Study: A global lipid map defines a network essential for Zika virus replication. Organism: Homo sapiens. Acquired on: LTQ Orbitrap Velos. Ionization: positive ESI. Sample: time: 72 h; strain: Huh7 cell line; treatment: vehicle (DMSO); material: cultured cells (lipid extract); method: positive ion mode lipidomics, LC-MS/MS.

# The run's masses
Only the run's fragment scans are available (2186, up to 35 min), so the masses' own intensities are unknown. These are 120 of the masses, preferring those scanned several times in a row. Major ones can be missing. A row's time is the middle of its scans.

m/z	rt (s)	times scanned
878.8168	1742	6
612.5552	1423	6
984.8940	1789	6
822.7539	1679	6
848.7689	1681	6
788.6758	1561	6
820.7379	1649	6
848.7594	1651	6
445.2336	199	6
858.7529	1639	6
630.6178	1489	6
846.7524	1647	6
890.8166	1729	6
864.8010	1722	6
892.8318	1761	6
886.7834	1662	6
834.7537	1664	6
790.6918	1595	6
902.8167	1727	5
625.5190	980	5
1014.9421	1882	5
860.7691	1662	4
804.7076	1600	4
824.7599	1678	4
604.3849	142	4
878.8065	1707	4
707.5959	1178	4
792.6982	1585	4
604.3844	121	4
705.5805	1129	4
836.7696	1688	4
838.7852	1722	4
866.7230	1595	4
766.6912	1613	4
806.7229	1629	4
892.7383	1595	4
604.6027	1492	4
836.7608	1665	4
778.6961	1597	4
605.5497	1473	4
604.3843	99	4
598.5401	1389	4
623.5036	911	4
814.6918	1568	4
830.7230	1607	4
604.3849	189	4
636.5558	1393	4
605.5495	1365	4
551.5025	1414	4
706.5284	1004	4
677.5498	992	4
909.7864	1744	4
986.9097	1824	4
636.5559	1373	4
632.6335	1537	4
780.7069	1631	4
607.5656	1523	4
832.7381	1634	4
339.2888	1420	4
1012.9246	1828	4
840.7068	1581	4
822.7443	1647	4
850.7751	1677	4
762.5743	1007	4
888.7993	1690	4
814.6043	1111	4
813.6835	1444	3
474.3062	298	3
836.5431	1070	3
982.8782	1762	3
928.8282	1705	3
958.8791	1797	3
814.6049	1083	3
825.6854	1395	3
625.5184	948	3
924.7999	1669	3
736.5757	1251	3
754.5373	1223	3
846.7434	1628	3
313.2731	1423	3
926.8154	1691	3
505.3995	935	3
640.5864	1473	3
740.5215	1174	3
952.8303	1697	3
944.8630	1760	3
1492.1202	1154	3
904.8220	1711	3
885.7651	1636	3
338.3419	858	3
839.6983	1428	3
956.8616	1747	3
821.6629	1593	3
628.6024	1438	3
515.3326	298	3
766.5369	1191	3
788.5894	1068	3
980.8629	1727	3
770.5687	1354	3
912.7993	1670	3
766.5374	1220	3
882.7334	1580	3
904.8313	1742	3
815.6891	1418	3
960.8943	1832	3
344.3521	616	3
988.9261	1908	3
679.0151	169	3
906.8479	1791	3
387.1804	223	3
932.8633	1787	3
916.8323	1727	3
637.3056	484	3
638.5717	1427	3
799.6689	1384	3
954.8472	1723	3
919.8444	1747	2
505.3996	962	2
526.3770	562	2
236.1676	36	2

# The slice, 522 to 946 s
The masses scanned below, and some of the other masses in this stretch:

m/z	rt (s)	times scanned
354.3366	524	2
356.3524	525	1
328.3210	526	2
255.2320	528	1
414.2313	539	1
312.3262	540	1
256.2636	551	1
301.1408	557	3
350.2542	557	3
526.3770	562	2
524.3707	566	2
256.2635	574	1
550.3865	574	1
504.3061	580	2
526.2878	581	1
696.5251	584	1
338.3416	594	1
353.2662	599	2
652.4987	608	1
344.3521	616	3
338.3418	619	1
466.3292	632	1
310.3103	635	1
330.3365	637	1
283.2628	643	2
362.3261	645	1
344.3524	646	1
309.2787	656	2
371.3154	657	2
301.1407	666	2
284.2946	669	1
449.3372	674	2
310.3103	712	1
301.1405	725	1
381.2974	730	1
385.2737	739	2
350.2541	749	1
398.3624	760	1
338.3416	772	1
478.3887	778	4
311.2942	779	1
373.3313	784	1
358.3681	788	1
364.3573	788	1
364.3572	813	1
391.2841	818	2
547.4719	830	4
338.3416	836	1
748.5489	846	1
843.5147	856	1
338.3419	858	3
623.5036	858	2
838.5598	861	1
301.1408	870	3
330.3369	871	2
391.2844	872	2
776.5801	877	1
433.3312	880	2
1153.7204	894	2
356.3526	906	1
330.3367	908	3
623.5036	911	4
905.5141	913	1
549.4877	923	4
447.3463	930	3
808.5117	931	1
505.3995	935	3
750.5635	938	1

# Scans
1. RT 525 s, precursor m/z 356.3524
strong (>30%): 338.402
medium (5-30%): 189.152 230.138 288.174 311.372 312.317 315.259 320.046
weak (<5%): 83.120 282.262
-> Best ion formula, uncertain: C22H46NO2+.

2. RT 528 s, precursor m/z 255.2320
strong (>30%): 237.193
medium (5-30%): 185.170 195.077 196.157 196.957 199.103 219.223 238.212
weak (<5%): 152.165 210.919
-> Best ion formula, uncertain: C16H31O2+. This scan alone may not settle the call. Much of the strong signal is not assigned to this ion.

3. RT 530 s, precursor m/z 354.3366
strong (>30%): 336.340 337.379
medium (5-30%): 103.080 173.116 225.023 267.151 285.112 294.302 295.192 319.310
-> Best ion formula, uncertain: C22H44NO2+.

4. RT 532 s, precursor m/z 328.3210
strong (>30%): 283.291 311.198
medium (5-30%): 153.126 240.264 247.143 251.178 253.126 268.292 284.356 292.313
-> Best ion formula, uncertain: C20H42NO2+. Much of the strong signal is not assigned to this ion.

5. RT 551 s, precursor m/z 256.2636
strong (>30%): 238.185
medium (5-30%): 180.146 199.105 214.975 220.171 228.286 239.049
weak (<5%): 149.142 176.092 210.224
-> Best ion formula, uncertain: C16H34NO+. This scan alone may not settle the call. Much of the strong signal is not assigned to this ion.

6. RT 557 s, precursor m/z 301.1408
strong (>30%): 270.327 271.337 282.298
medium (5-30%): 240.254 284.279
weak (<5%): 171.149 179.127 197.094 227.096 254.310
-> The ion is C16H22NaO4+. This scan alone may not settle the call. Much of the strong signal is not assigned to this ion.

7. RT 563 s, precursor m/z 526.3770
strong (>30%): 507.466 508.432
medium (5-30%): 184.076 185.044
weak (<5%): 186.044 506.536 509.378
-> The ion is C26H55NO7P+. The selected precursor is its M+2 isotope peak.

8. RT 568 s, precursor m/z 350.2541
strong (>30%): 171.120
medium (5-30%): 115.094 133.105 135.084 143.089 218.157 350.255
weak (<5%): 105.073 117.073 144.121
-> Ranked ion formulas (unconfirmed): C18H40NOS2+, score 0.19.

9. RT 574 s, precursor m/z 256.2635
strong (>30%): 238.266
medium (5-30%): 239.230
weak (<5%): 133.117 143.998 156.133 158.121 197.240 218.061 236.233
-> Best ion formula, uncertain: C16H34NO+. Much of the strong signal is not assigned to this ion.

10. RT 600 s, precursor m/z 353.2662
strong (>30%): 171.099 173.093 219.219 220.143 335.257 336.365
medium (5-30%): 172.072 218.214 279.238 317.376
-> Losses from the precursor: H2O to 335.257.

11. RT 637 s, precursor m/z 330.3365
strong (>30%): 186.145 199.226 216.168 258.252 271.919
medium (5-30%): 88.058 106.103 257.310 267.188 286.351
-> Best ion formula, uncertain: C20H44NO2+.

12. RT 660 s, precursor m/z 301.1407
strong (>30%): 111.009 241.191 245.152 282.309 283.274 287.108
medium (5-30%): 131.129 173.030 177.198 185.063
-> The ion is C16H22NaO4+. This scan alone may not settle the call.

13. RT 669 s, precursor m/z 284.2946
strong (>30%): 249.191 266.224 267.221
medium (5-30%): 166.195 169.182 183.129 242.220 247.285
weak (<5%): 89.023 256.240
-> Best ion formula, uncertain: C18H38NO+. Much of the strong signal is not assigned to this ion.

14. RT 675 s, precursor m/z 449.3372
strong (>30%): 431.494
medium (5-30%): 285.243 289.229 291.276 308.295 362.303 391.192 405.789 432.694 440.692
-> Best ion formula, uncertain: C26H45N2O4+. This scan alone may not settle the call. Much of the strong signal is not assigned to this ion.

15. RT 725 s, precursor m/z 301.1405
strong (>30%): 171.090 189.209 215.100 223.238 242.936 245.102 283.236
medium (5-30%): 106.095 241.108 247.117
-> The ion is C16H22NaO4+. This ion alone may not settle the call. Much of the strong signal is not assigned to this ion.

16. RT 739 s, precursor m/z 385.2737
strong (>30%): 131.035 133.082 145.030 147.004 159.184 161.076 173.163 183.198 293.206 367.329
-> The ion is C25H37O3+. This scan alone may not settle the call. Much of the strong signal is not assigned to this ion.

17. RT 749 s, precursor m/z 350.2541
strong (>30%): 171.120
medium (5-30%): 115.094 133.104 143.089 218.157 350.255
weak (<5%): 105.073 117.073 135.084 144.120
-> Ranked ion formulas (unconfirmed): C18H40NOS2+, score 0.19.

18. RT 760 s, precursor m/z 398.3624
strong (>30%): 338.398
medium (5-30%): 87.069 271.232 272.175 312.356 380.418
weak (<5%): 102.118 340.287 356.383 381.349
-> The ion is C24H48NO3+. This scan alone may not settle the call. Much of the strong signal is not assigned to this ion.

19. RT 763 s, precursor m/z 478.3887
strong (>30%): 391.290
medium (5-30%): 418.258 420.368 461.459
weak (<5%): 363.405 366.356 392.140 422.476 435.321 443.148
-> Best ion formula, uncertain: C29H52NO4+. This scan alone may not settle the call. Much of the strong signal is not assigned to this ion.

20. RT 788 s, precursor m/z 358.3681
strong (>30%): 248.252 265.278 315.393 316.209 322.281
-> Best ion formula, uncertain: C22H48NO2+.

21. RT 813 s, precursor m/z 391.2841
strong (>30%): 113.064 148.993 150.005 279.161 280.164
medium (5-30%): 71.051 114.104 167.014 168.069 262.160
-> C24H39O4+; most likely C24H38O4 as [M+H]+. No structure assigned. Much of the strong signal is not assigned to this ion.

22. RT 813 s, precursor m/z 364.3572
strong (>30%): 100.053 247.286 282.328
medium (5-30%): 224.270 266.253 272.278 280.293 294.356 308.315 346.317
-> Best ion formula, uncertain: C24H46NO+. This scan alone may not settle the call. Much of the strong signal is not assigned to this ion.

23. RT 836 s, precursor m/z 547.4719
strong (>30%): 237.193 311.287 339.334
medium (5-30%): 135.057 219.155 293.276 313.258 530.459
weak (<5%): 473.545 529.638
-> The ion is C35H63O4+. This scan alone may not settle the call. Much of the strong signal is not assigned to this ion.

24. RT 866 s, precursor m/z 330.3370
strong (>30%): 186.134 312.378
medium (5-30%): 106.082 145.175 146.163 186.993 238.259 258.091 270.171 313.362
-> Best ion formula, uncertain: C20H44NO2+. This scan alone may not settle the call.

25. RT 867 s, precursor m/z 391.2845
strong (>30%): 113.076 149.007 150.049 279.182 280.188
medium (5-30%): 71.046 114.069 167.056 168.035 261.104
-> Best ion formula, uncertain: C24H39O4+. This scan alone may not settle the call. Much of the strong signal is not assigned to this ion.

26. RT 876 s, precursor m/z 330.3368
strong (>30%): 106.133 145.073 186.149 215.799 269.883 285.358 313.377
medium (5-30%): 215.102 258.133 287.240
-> Best ion formula, uncertain: C20H44NO2+. This scan alone may not settle the call.

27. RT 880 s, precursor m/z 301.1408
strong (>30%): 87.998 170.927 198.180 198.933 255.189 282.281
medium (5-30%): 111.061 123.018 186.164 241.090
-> The ion is C16H22NaO4+. This ion alone may not settle the call.

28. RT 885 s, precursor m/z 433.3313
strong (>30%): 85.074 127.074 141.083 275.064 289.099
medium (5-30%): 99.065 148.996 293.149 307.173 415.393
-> Best ion formula, uncertain: C27H45O4+. This scan alone may not settle the call. Much of the strong signal is not assigned to this ion.

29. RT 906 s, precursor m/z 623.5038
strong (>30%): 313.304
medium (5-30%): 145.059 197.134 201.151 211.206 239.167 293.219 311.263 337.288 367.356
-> The ion is C41H67O4+. This scan alone may not settle the call. Much of the strong signal is not assigned to this ion.

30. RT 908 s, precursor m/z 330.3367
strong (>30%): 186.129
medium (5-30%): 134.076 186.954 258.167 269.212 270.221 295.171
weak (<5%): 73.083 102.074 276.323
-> Best ion formula, uncertain: C20H44NO2+. Much of the strong signal is not assigned to this ion.

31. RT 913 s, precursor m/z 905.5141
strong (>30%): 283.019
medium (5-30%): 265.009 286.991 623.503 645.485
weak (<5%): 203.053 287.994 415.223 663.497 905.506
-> Lipid PI 38:6 (C47H79O13P, [M+Na]+); chains and positions are not fixed. (p = 0.98).
Peak assignments:
  m/z 905.506 C47H79NaO13P+ precursor
  m/z 283.019 C6H13NaO9P+
  m/z 265.009 C6H11NaO8P+

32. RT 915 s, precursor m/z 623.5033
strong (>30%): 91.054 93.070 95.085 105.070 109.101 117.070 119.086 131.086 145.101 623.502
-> The ion is C41H67O4+. (p = 0.98).
Peak assignments:
  m/z 623.502 C41H67O4+ precursor
  m/z 145.101 C11H13+
  m/z 131.086 C10H11+
  m/z 119.086 C9H11+
  m/z 117.070 C9H9+
  m/z 109.101 C8H13+
  m/z 105.070 C8H9+
  m/z 95.085 C7H11+
  m/z 93.070 C7H9+
  m/z 91.054 C7H7+

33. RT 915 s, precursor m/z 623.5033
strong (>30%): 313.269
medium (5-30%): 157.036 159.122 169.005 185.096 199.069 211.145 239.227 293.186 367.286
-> The ion is C41H67O4+. This scan alone may not settle the call. Much of the strong signal is not assigned to this ion.

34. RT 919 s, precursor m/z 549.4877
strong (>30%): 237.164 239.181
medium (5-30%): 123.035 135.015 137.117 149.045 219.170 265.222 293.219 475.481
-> The ion is C35H65O4+. This scan alone may not settle the call.

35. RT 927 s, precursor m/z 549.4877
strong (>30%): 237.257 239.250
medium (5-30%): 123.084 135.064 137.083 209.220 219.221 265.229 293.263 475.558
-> Best ion formula, uncertain: C35H65O4+.

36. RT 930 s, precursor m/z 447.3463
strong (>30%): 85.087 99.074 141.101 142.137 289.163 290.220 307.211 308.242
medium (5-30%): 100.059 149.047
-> Best ion formula, uncertain: C28H47O4+. This scan alone may not settle the call. Much of the strong signal is not assigned to this ion.

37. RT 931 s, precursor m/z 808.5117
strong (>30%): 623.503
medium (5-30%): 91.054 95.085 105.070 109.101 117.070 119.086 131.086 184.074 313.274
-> The ion is C44H75NO10P+. (p = 1.00).
Peak assignments:
  m/z 313.274 C19H37O3+
  m/z 184.074 C5H15NO4P+
  m/z 131.086 C10H11+
  m/z 119.086 C9H11+
  m/z 117.070 C9H9+
  m/z 109.101 C8H13+
  m/z 105.070 C8H9+
  m/z 95.085 C7H11+
  m/z 91.054 C7H7+

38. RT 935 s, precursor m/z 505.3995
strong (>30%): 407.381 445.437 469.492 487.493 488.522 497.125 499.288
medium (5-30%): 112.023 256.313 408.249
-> Best ion formula, uncertain: C30H53N2O4+. This scan alone may not settle the call. Much of the strong signal is not assigned to this ion.

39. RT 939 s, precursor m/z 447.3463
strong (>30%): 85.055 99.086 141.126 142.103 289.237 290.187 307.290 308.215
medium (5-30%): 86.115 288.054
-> Best ion formula, uncertain: C28H47O4+. This scan alone may not settle the call.

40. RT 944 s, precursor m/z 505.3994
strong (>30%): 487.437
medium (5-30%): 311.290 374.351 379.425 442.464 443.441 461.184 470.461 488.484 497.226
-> Best ion formula, uncertain: C30H53N2O4+. This scan alone may not settle the call. Much of the strong signal is not assigned to this ion.

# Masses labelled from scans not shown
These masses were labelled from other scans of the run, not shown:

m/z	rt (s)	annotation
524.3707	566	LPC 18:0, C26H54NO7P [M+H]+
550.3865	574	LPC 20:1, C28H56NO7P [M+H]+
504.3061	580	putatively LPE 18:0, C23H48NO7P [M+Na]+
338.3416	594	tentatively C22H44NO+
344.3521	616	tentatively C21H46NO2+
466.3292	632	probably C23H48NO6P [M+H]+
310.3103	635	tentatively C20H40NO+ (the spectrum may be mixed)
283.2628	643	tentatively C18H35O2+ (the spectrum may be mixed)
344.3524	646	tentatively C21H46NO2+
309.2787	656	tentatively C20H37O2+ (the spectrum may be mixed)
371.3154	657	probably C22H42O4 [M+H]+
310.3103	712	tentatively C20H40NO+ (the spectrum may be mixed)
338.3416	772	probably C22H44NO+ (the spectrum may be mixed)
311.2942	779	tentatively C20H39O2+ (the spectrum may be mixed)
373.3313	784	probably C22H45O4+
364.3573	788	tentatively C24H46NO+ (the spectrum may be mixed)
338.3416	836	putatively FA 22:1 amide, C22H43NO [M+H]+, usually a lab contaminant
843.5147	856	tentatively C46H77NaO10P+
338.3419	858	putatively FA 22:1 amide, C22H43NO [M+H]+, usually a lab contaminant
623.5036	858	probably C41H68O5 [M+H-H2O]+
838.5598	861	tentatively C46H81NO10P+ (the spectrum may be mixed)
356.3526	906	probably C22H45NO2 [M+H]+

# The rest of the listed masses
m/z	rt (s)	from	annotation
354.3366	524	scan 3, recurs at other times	tentatively C22H44NO2+ (perhaps background, or a peak's tail)
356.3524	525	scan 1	tentatively C22H46NO2+
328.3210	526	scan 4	tentatively C20H42NO2+ (the spectrum may be mixed)
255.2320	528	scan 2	tentatively C16H31O2+ (the spectrum may be mixed)
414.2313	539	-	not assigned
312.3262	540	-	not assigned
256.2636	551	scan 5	tentatively C16H34NO+ (the spectrum may be mixed)
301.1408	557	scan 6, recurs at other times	probably C16H22NaO4+ (the spectrum may be mixed) (perhaps background, or a peak's tail)
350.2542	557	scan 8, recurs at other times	not assigned (perhaps background, or a peak's tail)
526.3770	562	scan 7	perhaps an isotope peak of C26H55NO7P+
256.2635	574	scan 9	tentatively C16H34NO+ (the spectrum may be mixed)
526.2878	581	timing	probably [M+2Na-H]+ of the molecule that gives 504.3061 (putatively LPE 18:0)
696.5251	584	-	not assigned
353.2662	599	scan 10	not assigned
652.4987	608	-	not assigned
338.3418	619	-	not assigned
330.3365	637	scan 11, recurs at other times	tentatively C20H44NO2+ (perhaps background, or a peak's tail)
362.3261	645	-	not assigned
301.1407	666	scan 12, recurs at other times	probably C16H22NaO4+ (perhaps background, or a peak's tail)
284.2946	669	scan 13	tentatively C18H38NO+ (the spectrum may be mixed)
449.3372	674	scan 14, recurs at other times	tentatively C26H45N2O4+ (the spectrum may be mixed) (perhaps background, or a peak's tail)
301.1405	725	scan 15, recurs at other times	probably C16H22NaO4+ (the spectrum may be mixed) (perhaps background, or a peak's tail)
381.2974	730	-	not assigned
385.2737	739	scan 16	probably C25H37O3+ (the spectrum may be mixed)
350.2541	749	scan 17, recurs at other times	not assigned (perhaps background, or a peak's tail)
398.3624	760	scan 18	probably C24H48NO3+ (the spectrum may be mixed)
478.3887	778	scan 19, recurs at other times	tentatively C29H52NO4+ (the spectrum may be mixed) (perhaps background, or a peak's tail)
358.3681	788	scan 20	tentatively C22H48NO2+
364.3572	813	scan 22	tentatively C24H46NO+ (the spectrum may be mixed)
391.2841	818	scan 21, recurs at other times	probably C24H38O4 [M+H]+ (the spectrum may be mixed) (perhaps background, or a peak's tail)
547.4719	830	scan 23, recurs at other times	probably C35H63O4+ (the spectrum may be mixed) (perhaps background, or a peak's tail)
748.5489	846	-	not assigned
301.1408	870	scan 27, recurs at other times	probably C16H22NaO4+ (perhaps background, or a peak's tail)
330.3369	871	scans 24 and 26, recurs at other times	tentatively C20H44NO2+ (perhaps background, or a peak's tail)
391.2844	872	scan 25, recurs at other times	tentatively C24H39O4+ (the spectrum may be mixed) (perhaps background, or a peak's tail)
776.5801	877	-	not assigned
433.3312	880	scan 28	tentatively C27H45O4+ (the spectrum may be mixed)
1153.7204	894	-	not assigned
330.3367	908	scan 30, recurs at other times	tentatively C20H44NO2+ (the spectrum may be mixed) (perhaps background, or a peak's tail)
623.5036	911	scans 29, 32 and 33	probably C41H67O4+ (the spectrum may be mixed)
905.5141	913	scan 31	PI 38:6, C47H79O13P [M+Na]+
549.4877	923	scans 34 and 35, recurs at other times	probably C35H65O4+ (perhaps background, or a peak's tail)
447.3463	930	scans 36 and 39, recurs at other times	tentatively C28H47O4+ (the spectrum may be mixed) (perhaps background, or a peak's tail)
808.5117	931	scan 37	C44H75NO10P+
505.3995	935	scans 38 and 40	tentatively C30H53N2O4+ (the spectrum may be mixed)
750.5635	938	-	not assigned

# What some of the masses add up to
- At 580 s, 2 masses probably come from one molecule, putatively LPE 18:0 (C23H48NO7P): 504.3061 [M+Na]+ and 526.2878 [M+2Na-H]+.